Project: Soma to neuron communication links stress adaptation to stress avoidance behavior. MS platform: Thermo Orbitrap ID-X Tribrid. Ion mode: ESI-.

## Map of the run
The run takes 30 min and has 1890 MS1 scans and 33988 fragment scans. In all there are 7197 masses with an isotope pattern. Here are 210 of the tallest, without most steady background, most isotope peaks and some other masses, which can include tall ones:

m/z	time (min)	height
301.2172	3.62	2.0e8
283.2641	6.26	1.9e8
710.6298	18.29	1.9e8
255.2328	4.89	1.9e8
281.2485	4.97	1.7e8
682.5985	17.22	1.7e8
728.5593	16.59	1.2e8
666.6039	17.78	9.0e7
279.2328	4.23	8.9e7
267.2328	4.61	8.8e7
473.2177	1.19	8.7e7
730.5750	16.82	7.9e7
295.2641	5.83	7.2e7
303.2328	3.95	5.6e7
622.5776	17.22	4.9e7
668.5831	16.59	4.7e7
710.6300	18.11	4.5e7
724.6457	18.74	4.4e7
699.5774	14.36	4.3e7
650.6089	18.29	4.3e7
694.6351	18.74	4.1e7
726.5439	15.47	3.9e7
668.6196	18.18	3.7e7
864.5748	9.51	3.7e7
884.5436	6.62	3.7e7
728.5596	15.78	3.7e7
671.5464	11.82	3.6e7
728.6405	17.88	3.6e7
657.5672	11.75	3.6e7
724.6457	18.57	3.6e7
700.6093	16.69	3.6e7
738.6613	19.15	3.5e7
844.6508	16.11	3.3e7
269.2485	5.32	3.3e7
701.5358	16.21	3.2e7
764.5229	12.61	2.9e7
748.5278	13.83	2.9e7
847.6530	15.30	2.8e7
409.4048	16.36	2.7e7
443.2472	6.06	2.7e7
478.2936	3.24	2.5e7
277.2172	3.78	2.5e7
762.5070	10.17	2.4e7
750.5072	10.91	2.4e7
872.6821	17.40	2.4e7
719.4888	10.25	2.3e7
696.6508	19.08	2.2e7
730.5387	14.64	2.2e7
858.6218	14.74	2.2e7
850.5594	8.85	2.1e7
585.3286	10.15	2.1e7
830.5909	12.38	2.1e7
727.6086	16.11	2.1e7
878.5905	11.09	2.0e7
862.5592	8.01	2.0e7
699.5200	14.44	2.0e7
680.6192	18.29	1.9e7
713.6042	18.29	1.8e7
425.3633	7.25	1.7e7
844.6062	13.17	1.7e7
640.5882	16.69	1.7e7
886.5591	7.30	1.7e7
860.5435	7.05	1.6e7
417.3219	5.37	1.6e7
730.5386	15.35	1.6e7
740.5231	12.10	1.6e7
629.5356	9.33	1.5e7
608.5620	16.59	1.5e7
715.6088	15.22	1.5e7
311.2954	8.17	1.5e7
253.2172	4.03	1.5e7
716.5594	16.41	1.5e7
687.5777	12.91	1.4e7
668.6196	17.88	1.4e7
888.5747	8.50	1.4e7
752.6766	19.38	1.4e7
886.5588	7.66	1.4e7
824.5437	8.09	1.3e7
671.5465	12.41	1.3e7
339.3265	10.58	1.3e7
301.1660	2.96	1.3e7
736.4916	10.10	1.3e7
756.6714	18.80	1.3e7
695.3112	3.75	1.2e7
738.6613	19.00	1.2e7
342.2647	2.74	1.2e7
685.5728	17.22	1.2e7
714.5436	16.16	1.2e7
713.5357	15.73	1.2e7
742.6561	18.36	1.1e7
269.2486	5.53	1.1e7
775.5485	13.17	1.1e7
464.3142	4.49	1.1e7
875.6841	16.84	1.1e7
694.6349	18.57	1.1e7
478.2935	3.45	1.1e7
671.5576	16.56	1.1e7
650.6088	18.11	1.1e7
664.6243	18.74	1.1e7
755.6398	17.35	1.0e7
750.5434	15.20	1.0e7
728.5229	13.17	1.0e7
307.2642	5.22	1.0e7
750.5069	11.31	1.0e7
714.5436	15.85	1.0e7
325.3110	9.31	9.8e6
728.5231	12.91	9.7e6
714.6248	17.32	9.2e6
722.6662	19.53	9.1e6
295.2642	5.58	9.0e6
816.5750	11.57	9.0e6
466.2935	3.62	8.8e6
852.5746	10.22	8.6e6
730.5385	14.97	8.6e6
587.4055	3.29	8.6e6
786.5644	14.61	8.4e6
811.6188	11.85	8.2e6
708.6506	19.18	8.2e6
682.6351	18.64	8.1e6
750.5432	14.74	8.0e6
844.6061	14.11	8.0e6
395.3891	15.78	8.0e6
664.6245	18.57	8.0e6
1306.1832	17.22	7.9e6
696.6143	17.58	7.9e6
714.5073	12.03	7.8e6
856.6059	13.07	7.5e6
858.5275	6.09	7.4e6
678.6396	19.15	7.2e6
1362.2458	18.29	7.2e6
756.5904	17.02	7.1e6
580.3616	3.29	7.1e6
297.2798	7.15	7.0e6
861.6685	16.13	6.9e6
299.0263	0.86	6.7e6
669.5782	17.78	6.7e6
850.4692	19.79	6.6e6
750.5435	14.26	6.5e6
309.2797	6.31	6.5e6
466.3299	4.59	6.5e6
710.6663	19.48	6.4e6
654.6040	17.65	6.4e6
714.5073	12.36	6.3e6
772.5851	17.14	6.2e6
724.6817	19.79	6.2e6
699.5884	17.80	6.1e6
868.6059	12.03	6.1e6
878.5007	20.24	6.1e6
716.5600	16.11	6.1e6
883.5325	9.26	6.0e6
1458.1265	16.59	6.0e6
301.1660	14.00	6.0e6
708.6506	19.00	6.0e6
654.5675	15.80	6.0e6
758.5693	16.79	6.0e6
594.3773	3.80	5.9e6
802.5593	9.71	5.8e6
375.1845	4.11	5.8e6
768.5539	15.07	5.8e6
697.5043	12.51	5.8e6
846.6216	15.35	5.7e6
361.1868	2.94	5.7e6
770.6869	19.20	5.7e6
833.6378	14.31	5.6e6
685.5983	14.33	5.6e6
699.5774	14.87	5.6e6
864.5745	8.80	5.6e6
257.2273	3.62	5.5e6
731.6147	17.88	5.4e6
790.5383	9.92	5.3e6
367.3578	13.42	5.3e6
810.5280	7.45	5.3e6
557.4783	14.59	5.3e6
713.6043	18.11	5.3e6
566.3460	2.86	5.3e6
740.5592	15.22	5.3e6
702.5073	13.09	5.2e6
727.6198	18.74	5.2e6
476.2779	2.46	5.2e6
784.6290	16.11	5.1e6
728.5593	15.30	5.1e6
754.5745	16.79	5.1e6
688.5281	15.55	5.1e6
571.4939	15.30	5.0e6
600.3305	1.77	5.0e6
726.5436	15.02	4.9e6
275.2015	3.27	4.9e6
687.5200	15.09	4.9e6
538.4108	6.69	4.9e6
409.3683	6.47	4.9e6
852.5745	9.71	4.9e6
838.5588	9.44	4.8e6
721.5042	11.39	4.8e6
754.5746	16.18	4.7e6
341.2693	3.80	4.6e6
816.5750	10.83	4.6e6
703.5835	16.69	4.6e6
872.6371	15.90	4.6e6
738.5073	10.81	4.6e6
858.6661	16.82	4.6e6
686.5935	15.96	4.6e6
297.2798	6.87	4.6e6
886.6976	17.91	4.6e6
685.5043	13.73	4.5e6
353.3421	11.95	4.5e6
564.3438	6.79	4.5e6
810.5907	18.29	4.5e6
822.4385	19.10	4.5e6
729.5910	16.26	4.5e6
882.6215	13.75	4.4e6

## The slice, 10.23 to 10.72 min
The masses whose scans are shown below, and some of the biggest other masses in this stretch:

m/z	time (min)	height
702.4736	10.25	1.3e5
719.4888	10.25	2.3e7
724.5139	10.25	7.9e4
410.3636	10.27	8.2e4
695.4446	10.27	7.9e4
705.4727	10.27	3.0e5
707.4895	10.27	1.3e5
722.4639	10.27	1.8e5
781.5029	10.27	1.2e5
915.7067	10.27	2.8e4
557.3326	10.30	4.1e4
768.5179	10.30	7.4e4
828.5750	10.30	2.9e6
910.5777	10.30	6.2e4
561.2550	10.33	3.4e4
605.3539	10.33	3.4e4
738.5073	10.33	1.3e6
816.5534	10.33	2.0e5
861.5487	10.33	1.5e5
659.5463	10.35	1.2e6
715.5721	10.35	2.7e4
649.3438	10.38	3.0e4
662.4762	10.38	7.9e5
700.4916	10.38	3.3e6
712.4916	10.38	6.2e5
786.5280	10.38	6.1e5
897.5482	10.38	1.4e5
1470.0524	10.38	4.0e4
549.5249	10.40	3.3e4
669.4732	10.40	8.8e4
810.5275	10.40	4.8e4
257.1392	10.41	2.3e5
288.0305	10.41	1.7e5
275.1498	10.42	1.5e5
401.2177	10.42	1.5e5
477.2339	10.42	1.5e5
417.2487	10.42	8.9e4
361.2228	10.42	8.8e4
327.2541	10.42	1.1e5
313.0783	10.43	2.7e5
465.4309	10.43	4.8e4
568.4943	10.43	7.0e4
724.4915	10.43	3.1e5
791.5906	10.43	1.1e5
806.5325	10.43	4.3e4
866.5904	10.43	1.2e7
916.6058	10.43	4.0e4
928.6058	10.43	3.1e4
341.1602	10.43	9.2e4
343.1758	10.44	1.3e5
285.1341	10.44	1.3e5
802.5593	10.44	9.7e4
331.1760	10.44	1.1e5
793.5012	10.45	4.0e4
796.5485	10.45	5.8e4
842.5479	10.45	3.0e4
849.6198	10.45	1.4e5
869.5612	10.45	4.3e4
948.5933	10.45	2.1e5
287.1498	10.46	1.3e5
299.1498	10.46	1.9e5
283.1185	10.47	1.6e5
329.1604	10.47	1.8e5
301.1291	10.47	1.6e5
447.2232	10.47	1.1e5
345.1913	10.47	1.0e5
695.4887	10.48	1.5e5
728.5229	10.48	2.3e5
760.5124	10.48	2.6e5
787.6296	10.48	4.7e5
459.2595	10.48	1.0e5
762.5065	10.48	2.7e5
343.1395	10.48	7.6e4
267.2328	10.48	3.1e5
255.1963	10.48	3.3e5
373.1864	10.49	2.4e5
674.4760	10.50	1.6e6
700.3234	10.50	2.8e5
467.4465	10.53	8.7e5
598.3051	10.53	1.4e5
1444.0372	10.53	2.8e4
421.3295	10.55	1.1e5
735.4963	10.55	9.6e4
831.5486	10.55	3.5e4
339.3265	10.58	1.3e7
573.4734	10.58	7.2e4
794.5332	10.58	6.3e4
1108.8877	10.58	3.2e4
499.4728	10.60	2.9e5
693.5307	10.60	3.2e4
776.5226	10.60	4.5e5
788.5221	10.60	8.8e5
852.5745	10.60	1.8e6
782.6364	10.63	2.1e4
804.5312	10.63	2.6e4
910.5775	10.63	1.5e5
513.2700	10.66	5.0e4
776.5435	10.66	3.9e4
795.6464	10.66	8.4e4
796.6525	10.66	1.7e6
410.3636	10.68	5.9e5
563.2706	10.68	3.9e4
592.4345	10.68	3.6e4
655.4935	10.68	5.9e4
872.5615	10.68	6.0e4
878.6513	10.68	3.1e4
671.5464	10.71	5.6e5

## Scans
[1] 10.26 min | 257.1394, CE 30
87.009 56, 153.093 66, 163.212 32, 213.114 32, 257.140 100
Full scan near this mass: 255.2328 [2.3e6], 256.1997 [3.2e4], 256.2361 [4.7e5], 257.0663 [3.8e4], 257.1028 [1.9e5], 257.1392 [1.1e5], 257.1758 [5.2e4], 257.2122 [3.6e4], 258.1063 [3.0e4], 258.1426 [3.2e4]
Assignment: Tentative composition C13H21O5-. The spectrum may be mixed.
Annotated peaks: m/z 257.140 C13H21O5- precursor; m/z 153.093 C9H13O2- (C4H8O3 lost); m/z 87.009 C3H3O3- (C10H18O2 lost)

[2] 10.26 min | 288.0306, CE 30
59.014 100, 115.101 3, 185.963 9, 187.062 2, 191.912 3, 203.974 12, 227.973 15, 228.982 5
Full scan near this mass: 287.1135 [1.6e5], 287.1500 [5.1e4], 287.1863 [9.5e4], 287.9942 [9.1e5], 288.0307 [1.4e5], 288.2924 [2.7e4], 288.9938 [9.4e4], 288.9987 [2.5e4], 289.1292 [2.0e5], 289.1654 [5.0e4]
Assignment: Formula candidates: C11H12Cl2N3O2- 0.66. Top candidate: [M-H]- of C11H13Cl2N3O2. If C11H12Cl2N3O2-: fragments: 227.973 C8H4Cl2N3O-, 203.974 C6H4Cl2N3O-, 185.963 C6H2Cl2N3-, 59.014 C2H3O2-. The spectrum may be mixed.

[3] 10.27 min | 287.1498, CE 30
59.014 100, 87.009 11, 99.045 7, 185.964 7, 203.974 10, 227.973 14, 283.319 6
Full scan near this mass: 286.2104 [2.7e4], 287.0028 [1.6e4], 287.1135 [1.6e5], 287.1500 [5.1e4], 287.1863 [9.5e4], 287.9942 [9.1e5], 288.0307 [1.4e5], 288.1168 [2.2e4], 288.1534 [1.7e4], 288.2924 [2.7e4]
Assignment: Tentative composition C14H23O6-. The spectrum may be mixed.
Annotated peaks: m/z 99.045 C5H7O2- (C9H16O4 lost); m/z 87.009 C3H3O3-; m/z 59.014 C2H3O2-

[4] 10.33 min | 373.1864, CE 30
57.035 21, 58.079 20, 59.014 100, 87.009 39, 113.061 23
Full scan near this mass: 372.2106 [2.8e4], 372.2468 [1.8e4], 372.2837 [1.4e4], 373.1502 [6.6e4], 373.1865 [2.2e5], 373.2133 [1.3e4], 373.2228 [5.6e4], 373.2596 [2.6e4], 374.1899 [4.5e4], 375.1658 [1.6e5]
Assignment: Ion formula C18H29O8-; adduct and structure open.
Annotated peaks: m/z 113.061 C6H9O2-; m/z 87.009 C3H3O3-; m/z 59.014 C2H3O2-; m/z 57.035 C3H5O-

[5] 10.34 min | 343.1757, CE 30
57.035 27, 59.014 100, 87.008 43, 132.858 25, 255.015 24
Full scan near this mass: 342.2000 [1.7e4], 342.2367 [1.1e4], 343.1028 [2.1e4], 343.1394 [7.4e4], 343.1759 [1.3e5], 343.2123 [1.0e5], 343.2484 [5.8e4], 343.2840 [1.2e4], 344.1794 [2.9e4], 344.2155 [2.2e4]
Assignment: Ion formula C17H27O7-; adduct and structure open.
Annotated peaks: m/z 87.008 C3H3O3-; m/z 59.014 C2H3O2-; m/z 57.035 C3H5O-

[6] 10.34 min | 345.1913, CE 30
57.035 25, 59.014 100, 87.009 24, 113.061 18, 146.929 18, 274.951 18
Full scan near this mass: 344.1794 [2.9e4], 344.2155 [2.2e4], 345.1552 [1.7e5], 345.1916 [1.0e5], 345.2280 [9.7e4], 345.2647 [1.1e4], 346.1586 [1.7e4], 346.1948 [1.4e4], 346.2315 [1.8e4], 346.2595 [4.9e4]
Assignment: Ion formula C17H29O7-; adduct and structure open.
Annotated peaks: m/z 113.061 C6H9O2-; m/z 87.009 C3H3O3-; m/z 59.014 C2H3O2-; m/z 57.035 C3H5O-

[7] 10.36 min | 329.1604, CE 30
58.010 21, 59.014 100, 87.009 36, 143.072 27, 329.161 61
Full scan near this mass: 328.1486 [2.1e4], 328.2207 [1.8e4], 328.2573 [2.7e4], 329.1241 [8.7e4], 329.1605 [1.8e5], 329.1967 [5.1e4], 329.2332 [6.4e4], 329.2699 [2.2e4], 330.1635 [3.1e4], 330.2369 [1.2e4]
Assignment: Ion formula C16H25O7-; adduct and structure open. A better scan would help confirm this. The spectrum may be mixed.
Annotated peaks: m/z 329.161 C16H25O7- precursor; m/z 87.009 C3H3O3-; m/z 59.014 C2H3O2-

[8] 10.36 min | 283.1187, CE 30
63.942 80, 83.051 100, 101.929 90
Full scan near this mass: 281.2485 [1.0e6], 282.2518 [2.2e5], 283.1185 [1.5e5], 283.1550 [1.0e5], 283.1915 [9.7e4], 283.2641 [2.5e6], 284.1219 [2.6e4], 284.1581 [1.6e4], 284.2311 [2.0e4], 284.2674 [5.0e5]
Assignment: Ion formula C14H19O6-; adduct and structure open. A better scan would help confirm this. The spectrum may be mixed.

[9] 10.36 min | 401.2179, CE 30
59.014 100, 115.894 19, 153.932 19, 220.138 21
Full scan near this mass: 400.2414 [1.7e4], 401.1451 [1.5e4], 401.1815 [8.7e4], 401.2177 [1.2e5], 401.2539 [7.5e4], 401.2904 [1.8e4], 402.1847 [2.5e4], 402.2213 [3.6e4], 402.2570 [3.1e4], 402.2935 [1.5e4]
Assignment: Tentative composition C20H33O8-. The spectrum may be mixed.
Annotated peaks: m/z 59.014 C2H3O2-

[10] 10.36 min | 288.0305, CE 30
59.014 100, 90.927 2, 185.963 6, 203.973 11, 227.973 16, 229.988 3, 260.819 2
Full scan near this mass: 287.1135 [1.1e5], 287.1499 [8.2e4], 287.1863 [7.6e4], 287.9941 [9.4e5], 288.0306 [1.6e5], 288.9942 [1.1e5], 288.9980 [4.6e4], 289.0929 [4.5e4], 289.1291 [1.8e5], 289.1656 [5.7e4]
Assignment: Formula candidates: C11H12Cl2N3O2- 0.43. The spectrum may be mixed.

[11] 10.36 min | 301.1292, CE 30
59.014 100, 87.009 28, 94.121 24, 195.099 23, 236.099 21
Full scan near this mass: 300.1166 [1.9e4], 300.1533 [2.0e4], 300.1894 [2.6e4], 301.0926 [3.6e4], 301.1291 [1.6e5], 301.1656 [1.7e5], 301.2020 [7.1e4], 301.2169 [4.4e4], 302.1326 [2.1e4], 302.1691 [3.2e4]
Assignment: Tentative composition C14H21O7-. The spectrum may be mixed.
Annotated peaks: m/z 87.009 C3H3O3-; m/z 59.014 C2H3O2-

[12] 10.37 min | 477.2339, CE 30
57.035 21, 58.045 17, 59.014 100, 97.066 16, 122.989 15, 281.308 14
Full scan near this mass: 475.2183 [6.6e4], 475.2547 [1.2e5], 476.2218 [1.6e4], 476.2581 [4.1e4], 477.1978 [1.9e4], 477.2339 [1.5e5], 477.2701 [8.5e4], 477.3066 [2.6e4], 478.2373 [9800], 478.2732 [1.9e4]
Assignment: Tentative composition C22H37O11-.
Annotated peaks: m/z 97.066 C6H9O-; m/z 59.014 C2H3O2-; m/z 57.035 C3H5O-

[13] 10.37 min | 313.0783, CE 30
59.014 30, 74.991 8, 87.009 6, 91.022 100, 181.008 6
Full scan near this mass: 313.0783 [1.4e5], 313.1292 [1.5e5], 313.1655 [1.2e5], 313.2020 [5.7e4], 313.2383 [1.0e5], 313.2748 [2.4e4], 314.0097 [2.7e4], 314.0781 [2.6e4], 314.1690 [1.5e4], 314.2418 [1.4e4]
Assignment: Formula candidates: C11H21O6S2- 0.39. The spectrum may be mixed.

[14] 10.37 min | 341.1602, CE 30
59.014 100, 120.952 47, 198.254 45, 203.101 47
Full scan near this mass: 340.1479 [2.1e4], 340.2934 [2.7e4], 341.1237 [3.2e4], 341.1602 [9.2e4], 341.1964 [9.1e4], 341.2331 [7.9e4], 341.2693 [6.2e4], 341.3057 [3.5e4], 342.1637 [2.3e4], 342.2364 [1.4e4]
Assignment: Tentative composition C17H25O7-. The spectrum may be mixed.

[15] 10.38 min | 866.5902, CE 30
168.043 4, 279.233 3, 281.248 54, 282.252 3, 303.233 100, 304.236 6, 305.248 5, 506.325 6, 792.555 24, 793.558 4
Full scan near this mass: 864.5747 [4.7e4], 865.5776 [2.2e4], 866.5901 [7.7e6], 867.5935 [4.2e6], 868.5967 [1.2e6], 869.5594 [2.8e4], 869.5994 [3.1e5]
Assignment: PC 18:1_20:4, C46H82NO8P, [M+CH3COO]-; phosphatidylcholine by its class-specific fragments. Double-bond positions are not determined.
Annotated peaks: m/z 792.555 C45H79NO8P- (C3H6O2 lost); m/z 506.325 C25H49NO7P-; m/z 305.248 C20H33O2-; m/z 303.233 C20H31O2-; m/z 281.248 C18H33O2-; m/z 168.043 C4H11NO4P-

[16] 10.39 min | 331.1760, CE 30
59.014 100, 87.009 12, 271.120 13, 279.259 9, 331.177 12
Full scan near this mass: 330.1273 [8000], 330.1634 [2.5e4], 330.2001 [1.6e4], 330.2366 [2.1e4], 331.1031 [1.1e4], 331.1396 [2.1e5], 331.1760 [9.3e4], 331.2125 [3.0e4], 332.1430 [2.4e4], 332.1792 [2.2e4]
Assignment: Ion formula C16H27O7-; adduct and structure open.
Annotated peaks: m/z 331.177 C16H27O7- precursor; m/z 87.009 C3H3O3-; m/z 59.014 C2H3O2-

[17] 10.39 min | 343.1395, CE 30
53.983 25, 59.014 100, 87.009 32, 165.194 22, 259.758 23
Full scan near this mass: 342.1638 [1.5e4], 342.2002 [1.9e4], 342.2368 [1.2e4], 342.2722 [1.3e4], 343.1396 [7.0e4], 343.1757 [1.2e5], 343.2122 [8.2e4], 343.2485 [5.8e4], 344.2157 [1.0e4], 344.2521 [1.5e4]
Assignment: Tentative composition C16H23O8-. The spectrum may be mixed.
Annotated peaks: m/z 87.009 C3H3O3-; m/z 59.014 C2H3O2-

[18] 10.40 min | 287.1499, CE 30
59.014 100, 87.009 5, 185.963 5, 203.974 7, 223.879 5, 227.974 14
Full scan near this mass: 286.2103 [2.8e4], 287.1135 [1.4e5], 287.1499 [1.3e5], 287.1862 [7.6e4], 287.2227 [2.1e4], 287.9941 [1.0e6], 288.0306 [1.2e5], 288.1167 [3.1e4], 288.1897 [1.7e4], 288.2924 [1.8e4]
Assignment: Tentative composition C14H23O6-. The spectrum may be mixed.
Annotated peaks: m/z 87.009 C3H3O3-; m/z 59.014 C2H3O2-

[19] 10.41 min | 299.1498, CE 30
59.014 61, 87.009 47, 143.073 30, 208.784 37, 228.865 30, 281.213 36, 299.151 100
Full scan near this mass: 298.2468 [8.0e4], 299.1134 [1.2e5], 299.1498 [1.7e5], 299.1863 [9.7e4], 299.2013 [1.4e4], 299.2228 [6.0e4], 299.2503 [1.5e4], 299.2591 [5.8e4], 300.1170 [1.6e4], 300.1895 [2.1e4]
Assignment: Tentative composition C15H23O6-. A better scan would help confirm this. The spectrum may be mixed.

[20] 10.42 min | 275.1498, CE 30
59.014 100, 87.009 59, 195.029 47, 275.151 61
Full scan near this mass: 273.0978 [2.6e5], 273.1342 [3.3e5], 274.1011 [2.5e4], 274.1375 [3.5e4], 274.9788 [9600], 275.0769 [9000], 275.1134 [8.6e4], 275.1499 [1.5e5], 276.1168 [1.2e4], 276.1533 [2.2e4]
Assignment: Ion formula C13H23O6-; adduct and structure open.
Annotated peaks: m/z 275.151 C13H23O6- precursor; m/z 87.009 C3H3O3- (C10H20O3 lost); m/z 59.014 C2H3O2-

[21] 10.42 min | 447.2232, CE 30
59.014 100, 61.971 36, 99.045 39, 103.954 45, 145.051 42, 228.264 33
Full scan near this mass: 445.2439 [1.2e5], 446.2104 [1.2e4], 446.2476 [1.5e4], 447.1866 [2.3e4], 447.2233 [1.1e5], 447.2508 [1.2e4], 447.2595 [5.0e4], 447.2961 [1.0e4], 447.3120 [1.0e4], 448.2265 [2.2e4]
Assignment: Ion formula C21H35O10-; adduct and structure open.
Annotated peaks: m/z 145.051 C6H9O4-; m/z 99.045 C5H7O2-; m/z 59.014 C2H3O2-

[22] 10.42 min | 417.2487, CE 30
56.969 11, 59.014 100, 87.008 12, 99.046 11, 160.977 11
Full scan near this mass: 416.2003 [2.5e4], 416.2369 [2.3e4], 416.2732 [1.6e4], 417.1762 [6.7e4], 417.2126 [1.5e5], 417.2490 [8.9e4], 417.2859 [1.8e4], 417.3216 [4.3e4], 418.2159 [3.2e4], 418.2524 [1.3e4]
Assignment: Ion formula C21H37O8-; adduct and structure open.
Annotated peaks: m/z 99.046 C5H7O2-; m/z 87.008 C3H3O3-; m/z 59.014 C2H3O2-

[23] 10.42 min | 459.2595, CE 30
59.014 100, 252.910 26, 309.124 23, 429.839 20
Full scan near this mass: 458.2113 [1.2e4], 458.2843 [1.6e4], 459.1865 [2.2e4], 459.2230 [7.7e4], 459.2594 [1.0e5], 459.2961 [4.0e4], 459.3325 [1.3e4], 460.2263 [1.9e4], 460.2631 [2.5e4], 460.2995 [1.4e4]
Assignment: Tentative composition C23H39O9-. The spectrum may be mixed.
Annotated peaks: m/z 59.014 C2H3O2-

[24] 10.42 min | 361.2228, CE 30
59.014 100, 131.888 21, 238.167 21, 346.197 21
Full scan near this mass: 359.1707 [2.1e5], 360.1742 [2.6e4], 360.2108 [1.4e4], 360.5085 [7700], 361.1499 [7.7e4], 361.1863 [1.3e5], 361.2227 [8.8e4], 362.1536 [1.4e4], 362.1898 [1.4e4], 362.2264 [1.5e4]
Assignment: Ion formula C18H33O7-; adduct and structure open.
Annotated peaks: m/z 59.014 C2H3O2-

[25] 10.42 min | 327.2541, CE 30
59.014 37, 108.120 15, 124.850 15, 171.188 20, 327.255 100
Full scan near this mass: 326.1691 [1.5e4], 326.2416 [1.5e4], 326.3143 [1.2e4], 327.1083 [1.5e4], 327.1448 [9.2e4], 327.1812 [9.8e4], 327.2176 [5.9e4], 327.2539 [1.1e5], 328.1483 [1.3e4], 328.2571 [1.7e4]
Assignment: Tentative composition C19H35O4-. The spectrum may be mixed.

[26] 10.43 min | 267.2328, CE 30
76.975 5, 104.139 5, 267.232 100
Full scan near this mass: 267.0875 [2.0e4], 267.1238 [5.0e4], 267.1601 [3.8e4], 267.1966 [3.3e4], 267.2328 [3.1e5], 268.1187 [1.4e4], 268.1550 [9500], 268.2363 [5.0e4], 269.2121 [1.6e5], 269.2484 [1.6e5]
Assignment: Ion formula C17H31O2-; adduct and structure open. Possibly formed in the source.

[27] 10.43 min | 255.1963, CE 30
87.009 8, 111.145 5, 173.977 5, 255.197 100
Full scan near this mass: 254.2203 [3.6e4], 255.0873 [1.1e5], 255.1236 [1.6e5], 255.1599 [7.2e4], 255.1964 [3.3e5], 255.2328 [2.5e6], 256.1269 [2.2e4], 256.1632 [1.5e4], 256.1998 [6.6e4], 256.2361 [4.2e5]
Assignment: Ion formula C15H27O3-; adduct and structure open. The spectrum may be mixed.

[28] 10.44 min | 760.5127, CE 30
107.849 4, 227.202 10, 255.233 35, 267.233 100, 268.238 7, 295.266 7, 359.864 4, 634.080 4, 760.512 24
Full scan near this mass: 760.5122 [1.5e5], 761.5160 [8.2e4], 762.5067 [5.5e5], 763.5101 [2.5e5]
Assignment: Ion formula C40H75NO10P-; adduct and structure open. Likely class: Glycerophospholipids. A better scan would help confirm this.
Annotated peaks: m/z 760.512 C40H75NO10P- precursor; m/z 267.233 C17H31O2-; m/z 255.233 C16H31O2-; m/z 227.202 C14H27O2-

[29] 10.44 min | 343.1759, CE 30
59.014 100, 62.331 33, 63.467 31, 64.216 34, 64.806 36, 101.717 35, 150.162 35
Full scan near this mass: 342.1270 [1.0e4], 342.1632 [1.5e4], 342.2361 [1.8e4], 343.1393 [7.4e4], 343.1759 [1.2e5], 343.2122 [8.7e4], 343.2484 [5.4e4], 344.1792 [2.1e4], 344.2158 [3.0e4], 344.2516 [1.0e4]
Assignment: Ion formula C17H27O7-; adduct and structure open. A better scan would help confirm this. Some main peaks are unassigned, so the spectrum may be mixed. The spectrum may be mixed.

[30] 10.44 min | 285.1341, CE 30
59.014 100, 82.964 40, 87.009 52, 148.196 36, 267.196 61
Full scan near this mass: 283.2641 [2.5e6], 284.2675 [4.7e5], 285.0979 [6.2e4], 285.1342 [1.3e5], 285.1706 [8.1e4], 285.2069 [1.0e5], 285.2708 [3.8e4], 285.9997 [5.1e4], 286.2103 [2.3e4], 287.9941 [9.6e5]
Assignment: Tentative composition C14H21O6-. A better scan would help confirm this. The spectrum may be mixed.
Annotated peaks: m/z 87.009 C3H3O3- (C11H18O3 lost); m/z 59.014 C2H3O2-

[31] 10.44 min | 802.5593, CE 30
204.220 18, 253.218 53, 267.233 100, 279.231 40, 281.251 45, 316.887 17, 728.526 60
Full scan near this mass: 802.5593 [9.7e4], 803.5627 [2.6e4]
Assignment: The fragments point to phosphatidylcholine: PC 16:1_17:1, C41H78NO8P, [M+CH3COO]-.
Annotated peaks: m/z 267.233 C17H31O2-; m/z 253.218 C16H29O2-

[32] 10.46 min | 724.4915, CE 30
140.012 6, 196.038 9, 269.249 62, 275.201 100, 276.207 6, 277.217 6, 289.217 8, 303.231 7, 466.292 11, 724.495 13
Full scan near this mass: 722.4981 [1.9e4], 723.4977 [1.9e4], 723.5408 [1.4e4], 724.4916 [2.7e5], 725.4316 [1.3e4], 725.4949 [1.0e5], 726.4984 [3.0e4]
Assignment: PE 17:0_18:4, C40H72NO8P, [M-H]-; phosphatidylethanolamine by its class-specific fragments.
Annotated peaks: m/z 724.495 C40H71NO8P- precursor; m/z 289.217 C19H29O2-; m/z 277.217 C18H29O2-; m/z 275.201 C18H27O2-; m/z 269.249 C17H33O2-; m/z 196.038 C5H11NO5P-; m/z 140.012 C2H7NO4P-

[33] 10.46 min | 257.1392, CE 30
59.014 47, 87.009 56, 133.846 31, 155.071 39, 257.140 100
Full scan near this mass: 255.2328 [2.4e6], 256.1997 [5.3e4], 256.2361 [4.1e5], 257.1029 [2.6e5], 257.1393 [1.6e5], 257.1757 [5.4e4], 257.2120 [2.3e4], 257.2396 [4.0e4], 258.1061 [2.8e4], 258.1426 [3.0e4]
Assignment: Ion formula C13H21O5-; adduct and structure open.
Annotated peaks: m/z 257.140 C13H21O5- precursor; m/z 155.071 C8H11O3- (C5H10O2 lost); m/z 87.009 C3H3O3- (C10H18O2 lost); m/z 59.014 C2H3O2- (C11H18O3 lost)

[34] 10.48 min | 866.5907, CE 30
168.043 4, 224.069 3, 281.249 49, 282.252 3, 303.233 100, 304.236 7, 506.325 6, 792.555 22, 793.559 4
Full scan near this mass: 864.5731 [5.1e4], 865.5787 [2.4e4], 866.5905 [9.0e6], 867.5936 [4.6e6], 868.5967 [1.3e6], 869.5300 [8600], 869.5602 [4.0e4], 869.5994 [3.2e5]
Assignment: PC 18:1_20:4, C46H82NO8P, [M+CH3COO]-; phosphatidylcholine by its class-specific fragments.
Annotated peaks: m/z 792.555 C45H79NO8P- (C3H6O2 lost); m/z 506.325 C25H49NO7P-; m/z 303.233 C20H31O2-; m/z 281.249 C18H33O2-

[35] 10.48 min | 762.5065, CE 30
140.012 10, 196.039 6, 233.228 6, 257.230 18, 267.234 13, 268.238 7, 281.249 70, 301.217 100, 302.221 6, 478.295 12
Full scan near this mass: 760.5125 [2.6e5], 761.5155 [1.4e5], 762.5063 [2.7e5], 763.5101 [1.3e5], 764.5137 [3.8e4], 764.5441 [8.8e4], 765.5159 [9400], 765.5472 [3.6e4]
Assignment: [M-H]- of PE 18:1_20:5, C43H74NO8P (rule-based lipid annotation).
Annotated peaks: m/z 478.295 C23H45NO7P-; m/z 301.217 C20H29O2-; m/z 281.249 C18H33O2-; m/z 233.228 C17H29-; m/z 196.039 C5H11NO5P-; m/z 140.012 C2H7NO4P-

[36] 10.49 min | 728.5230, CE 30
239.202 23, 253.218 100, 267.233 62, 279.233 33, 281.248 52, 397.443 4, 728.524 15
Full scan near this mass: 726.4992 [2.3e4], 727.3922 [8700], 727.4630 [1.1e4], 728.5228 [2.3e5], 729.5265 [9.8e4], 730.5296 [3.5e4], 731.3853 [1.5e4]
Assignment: Ion formula C40H75NO8P-; adduct and structure open. Likely class: Glycerophospholipids.
Annotated peaks: m/z 728.524 C40H75NO8P- precursor; m/z 281.248 C18H33O2-; m/z 279.233 C18H31O2-; m/z 267.233 C17H31O2-; m/z 253.218 C16H29O2-; m/z 239.202 C15H27O2-

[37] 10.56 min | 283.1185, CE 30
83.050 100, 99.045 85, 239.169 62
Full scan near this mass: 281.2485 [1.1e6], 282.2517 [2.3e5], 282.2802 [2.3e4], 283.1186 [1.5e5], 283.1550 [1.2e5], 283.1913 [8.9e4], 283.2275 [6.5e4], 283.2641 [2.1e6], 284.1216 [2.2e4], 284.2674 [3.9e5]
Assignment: Tentative composition C14H19O6-. A better scan would help confirm this. The spectrum may be mixed.
Annotated peaks: m/z 99.045 C5H7O2- (C9H12O4 lost); m/z 83.050 C5H7O-

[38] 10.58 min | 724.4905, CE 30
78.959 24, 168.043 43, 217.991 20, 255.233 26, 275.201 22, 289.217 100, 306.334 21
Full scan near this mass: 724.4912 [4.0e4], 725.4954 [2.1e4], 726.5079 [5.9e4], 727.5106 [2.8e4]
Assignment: C40H71NO8P-; most likely C40H72NO8P as [M-H]-. No structure assigned. Likely class: Glycerophospholipids. A better scan would help confirm this.
Annotated peaks: m/z 289.217 C19H29O2-; m/z 275.201 C18H27O2-; m/z 255.233 C16H31O2-; m/z 168.043 C4H11NO4P-; m/z 78.959 O3P-

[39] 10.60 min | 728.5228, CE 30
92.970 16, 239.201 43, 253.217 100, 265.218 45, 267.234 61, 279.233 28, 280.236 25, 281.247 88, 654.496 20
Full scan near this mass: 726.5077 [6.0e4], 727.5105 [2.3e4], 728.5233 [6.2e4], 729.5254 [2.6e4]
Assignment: C40H75NO8P-; most likely C40H76NO8P as [M-H]-. No structure assigned.
Annotated peaks: m/z 279.233 C18H31O2-; m/z 265.218 C17H29O2-; m/z 253.217 C16H29O2-; m/z 239.201 C15H27O2-

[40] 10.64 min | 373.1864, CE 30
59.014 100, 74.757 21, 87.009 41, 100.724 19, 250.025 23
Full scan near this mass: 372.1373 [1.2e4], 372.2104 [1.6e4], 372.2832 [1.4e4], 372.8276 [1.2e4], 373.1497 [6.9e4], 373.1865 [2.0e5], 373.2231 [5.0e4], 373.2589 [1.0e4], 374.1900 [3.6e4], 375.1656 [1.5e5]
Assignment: Ion formula C18H29O8-; adduct and structure open.
Annotated peaks: m/z 87.009 C3H3O3-; m/z 59.014 C2H3O2-

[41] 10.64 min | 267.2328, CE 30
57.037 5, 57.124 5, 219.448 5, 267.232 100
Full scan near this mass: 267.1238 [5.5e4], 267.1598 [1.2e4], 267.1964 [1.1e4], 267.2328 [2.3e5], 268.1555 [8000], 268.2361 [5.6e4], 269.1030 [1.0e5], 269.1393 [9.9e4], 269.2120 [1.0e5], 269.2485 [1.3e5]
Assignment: Tentative composition C17H31O2-. Another ion of the same compound would help confirm this.

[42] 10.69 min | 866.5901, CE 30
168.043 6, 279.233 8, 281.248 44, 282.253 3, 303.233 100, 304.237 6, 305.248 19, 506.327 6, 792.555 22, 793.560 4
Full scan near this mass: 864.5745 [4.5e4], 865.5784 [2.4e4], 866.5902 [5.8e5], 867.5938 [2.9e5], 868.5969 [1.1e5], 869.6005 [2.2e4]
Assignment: Level 3: PC 18:1_20:4 | C46H82NO8P | [M+CH3COO]-.
Annotated peaks: m/z 792.555 C45H79NO8P- (C3H6O2 lost); m/z 305.248 C20H33O2-; m/z 303.233 C20H31O2-; m/z 281.248 C18H33O2-; m/z 279.233 C18H31O2-; m/z 168.043 C4H11NO4P-

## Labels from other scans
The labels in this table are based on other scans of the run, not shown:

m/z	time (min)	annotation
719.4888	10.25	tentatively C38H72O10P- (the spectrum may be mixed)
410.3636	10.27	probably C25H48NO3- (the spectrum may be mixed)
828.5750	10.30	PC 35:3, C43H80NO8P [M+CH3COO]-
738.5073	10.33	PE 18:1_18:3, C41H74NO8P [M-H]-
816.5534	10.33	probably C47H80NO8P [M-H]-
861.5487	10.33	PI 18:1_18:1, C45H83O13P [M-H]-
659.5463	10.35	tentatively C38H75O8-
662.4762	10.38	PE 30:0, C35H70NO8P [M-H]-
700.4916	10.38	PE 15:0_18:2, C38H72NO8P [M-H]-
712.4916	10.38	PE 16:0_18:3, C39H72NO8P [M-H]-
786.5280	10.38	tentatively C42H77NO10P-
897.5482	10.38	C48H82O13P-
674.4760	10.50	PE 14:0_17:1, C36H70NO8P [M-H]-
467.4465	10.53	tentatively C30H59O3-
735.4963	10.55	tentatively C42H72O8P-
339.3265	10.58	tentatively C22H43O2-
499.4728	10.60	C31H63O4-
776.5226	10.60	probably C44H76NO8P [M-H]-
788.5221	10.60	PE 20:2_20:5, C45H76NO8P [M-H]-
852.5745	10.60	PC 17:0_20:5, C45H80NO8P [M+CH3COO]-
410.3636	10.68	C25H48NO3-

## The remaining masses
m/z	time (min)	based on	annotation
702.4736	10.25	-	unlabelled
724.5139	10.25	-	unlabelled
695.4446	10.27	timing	probably [M+Cl]- of the molecule that gives 719.4888 (tentatively C36H69O8P)
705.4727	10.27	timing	probably [M+HCOO]- of the molecule that gives 719.4888 (tentatively C36H69O8P)
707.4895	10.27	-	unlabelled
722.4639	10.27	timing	probably [M+NO3]- of the molecule that gives 719.4888 (tentatively C36H69O8P)
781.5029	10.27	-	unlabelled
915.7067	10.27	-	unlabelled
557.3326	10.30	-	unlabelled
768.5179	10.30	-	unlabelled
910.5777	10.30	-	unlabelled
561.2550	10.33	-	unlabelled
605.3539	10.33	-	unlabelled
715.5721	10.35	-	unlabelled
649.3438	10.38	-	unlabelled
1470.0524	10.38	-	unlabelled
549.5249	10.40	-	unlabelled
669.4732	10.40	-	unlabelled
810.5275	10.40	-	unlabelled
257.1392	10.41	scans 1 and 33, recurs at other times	tentatively C13H21O5- (the spectrum may be mixed) (perhaps background, or a peak's tail)
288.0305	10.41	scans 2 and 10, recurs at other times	unlabelled (perhaps background, or a peak's tail)
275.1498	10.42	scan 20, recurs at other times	C13H23O6- (perhaps background, or a peak's tail)
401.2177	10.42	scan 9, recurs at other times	tentatively C20H33O8- (the spectrum may be mixed) (perhaps background, or a peak's tail)
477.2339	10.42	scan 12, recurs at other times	tentatively C22H37O11- (perhaps background, or a peak's tail)
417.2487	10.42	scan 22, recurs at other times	C21H37O8- (perhaps background, or a peak's tail)
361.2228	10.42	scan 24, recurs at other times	C18H33O7- (perhaps background, or a peak's tail)
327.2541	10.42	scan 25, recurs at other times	tentatively C19H35O4- (the spectrum may be mixed) (perhaps background, or a peak's tail)
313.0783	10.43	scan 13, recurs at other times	unlabelled (perhaps background, or a peak's tail)
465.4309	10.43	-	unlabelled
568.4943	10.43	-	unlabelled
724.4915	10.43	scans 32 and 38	PE 17:0_18:4, C40H72NO8P [M-H]-
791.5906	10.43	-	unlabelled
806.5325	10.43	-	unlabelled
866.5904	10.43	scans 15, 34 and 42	PC 18:1_20:4, C46H82NO8P [M+CH3COO]-
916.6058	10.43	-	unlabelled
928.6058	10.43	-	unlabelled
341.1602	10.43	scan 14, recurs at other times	tentatively C17H25O7- (the spectrum may be mixed) (perhaps background, or a peak's tail)
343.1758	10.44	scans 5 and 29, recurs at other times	C17H27O7- (perhaps background, or a peak's tail)
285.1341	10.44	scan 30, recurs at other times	tentatively C14H21O6- (the spectrum may be mixed) (perhaps background, or a peak's tail)
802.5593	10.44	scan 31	PC 16:1_17:1, C41H78NO8P [M+CH3COO]-
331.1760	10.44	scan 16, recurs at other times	C16H27O7- (perhaps background, or a peak's tail)
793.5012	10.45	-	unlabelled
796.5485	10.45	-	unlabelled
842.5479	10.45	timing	probably [M+Cl]- of the molecule that gives 866.5904 (PC 18:1_20:4)
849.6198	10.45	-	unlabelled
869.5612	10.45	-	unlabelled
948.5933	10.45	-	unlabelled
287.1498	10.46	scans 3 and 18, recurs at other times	tentatively C14H23O6- (the spectrum may be mixed) (perhaps background, or a peak's tail)
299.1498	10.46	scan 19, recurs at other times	tentatively C15H23O6- (the spectrum may be mixed) (perhaps background, or a peak's tail)
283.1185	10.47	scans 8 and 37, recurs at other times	probably C14H19O6- (the spectrum may be mixed) (perhaps background, or a peak's tail)
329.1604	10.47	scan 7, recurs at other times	probably C16H25O7- (the spectrum may be mixed) (perhaps background, or a peak's tail)
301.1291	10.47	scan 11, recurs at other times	tentatively C14H21O7- (the spectrum may be mixed) (perhaps background, or a peak's tail)
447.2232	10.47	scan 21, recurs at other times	C21H35O10- (perhaps background, or a peak's tail)
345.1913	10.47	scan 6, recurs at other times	C17H29O7- (perhaps background, or a peak's tail)
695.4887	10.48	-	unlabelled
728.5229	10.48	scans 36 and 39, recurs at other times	probably C40H76NO8P [M-H]- (perhaps background, or a peak's tail)
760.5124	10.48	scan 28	probably C40H75NO10P-
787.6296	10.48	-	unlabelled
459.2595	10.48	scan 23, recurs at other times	tentatively C23H39O9- (the spectrum may be mixed) (perhaps background, or a peak's tail)
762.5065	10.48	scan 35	PE 18:1_20:5, C43H74NO8P [M-H]-
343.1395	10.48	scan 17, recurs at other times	tentatively C16H23O8- (the spectrum may be mixed) (perhaps background, or a peak's tail)
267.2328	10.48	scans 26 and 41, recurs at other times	probably C17H31O2- (perhaps background, or a peak's tail)
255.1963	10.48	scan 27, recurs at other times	probably C15H27O3- (the spectrum may be mixed) (perhaps background, or a peak's tail)
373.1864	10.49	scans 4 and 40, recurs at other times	C18H29O8- (perhaps background, or a peak's tail)
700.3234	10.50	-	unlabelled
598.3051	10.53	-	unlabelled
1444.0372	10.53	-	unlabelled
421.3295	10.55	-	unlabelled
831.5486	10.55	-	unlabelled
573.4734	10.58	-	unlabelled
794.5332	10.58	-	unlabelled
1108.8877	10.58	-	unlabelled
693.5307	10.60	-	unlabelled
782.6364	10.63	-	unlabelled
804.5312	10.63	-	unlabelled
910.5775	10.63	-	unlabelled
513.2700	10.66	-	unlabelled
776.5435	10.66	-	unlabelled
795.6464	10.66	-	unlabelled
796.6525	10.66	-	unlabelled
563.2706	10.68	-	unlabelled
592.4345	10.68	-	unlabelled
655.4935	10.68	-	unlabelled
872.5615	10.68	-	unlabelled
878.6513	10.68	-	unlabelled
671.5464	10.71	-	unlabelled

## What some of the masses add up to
- At 10.25 min, 4 masses probably come from one molecule, C36H69O8P: 719.4888 [M+CH3COO]-, 705.4727 [M+HCOO]-, 695.4446 [M+Cl]- and 722.4639 [M+NO3]-.
- At 10.43 min, 2 masses probably come from one molecule, PC 18:1_20:4 (C46H82NO8P): 866.5904 [M+CH3COO]- and 842.5479 [M+Cl]-.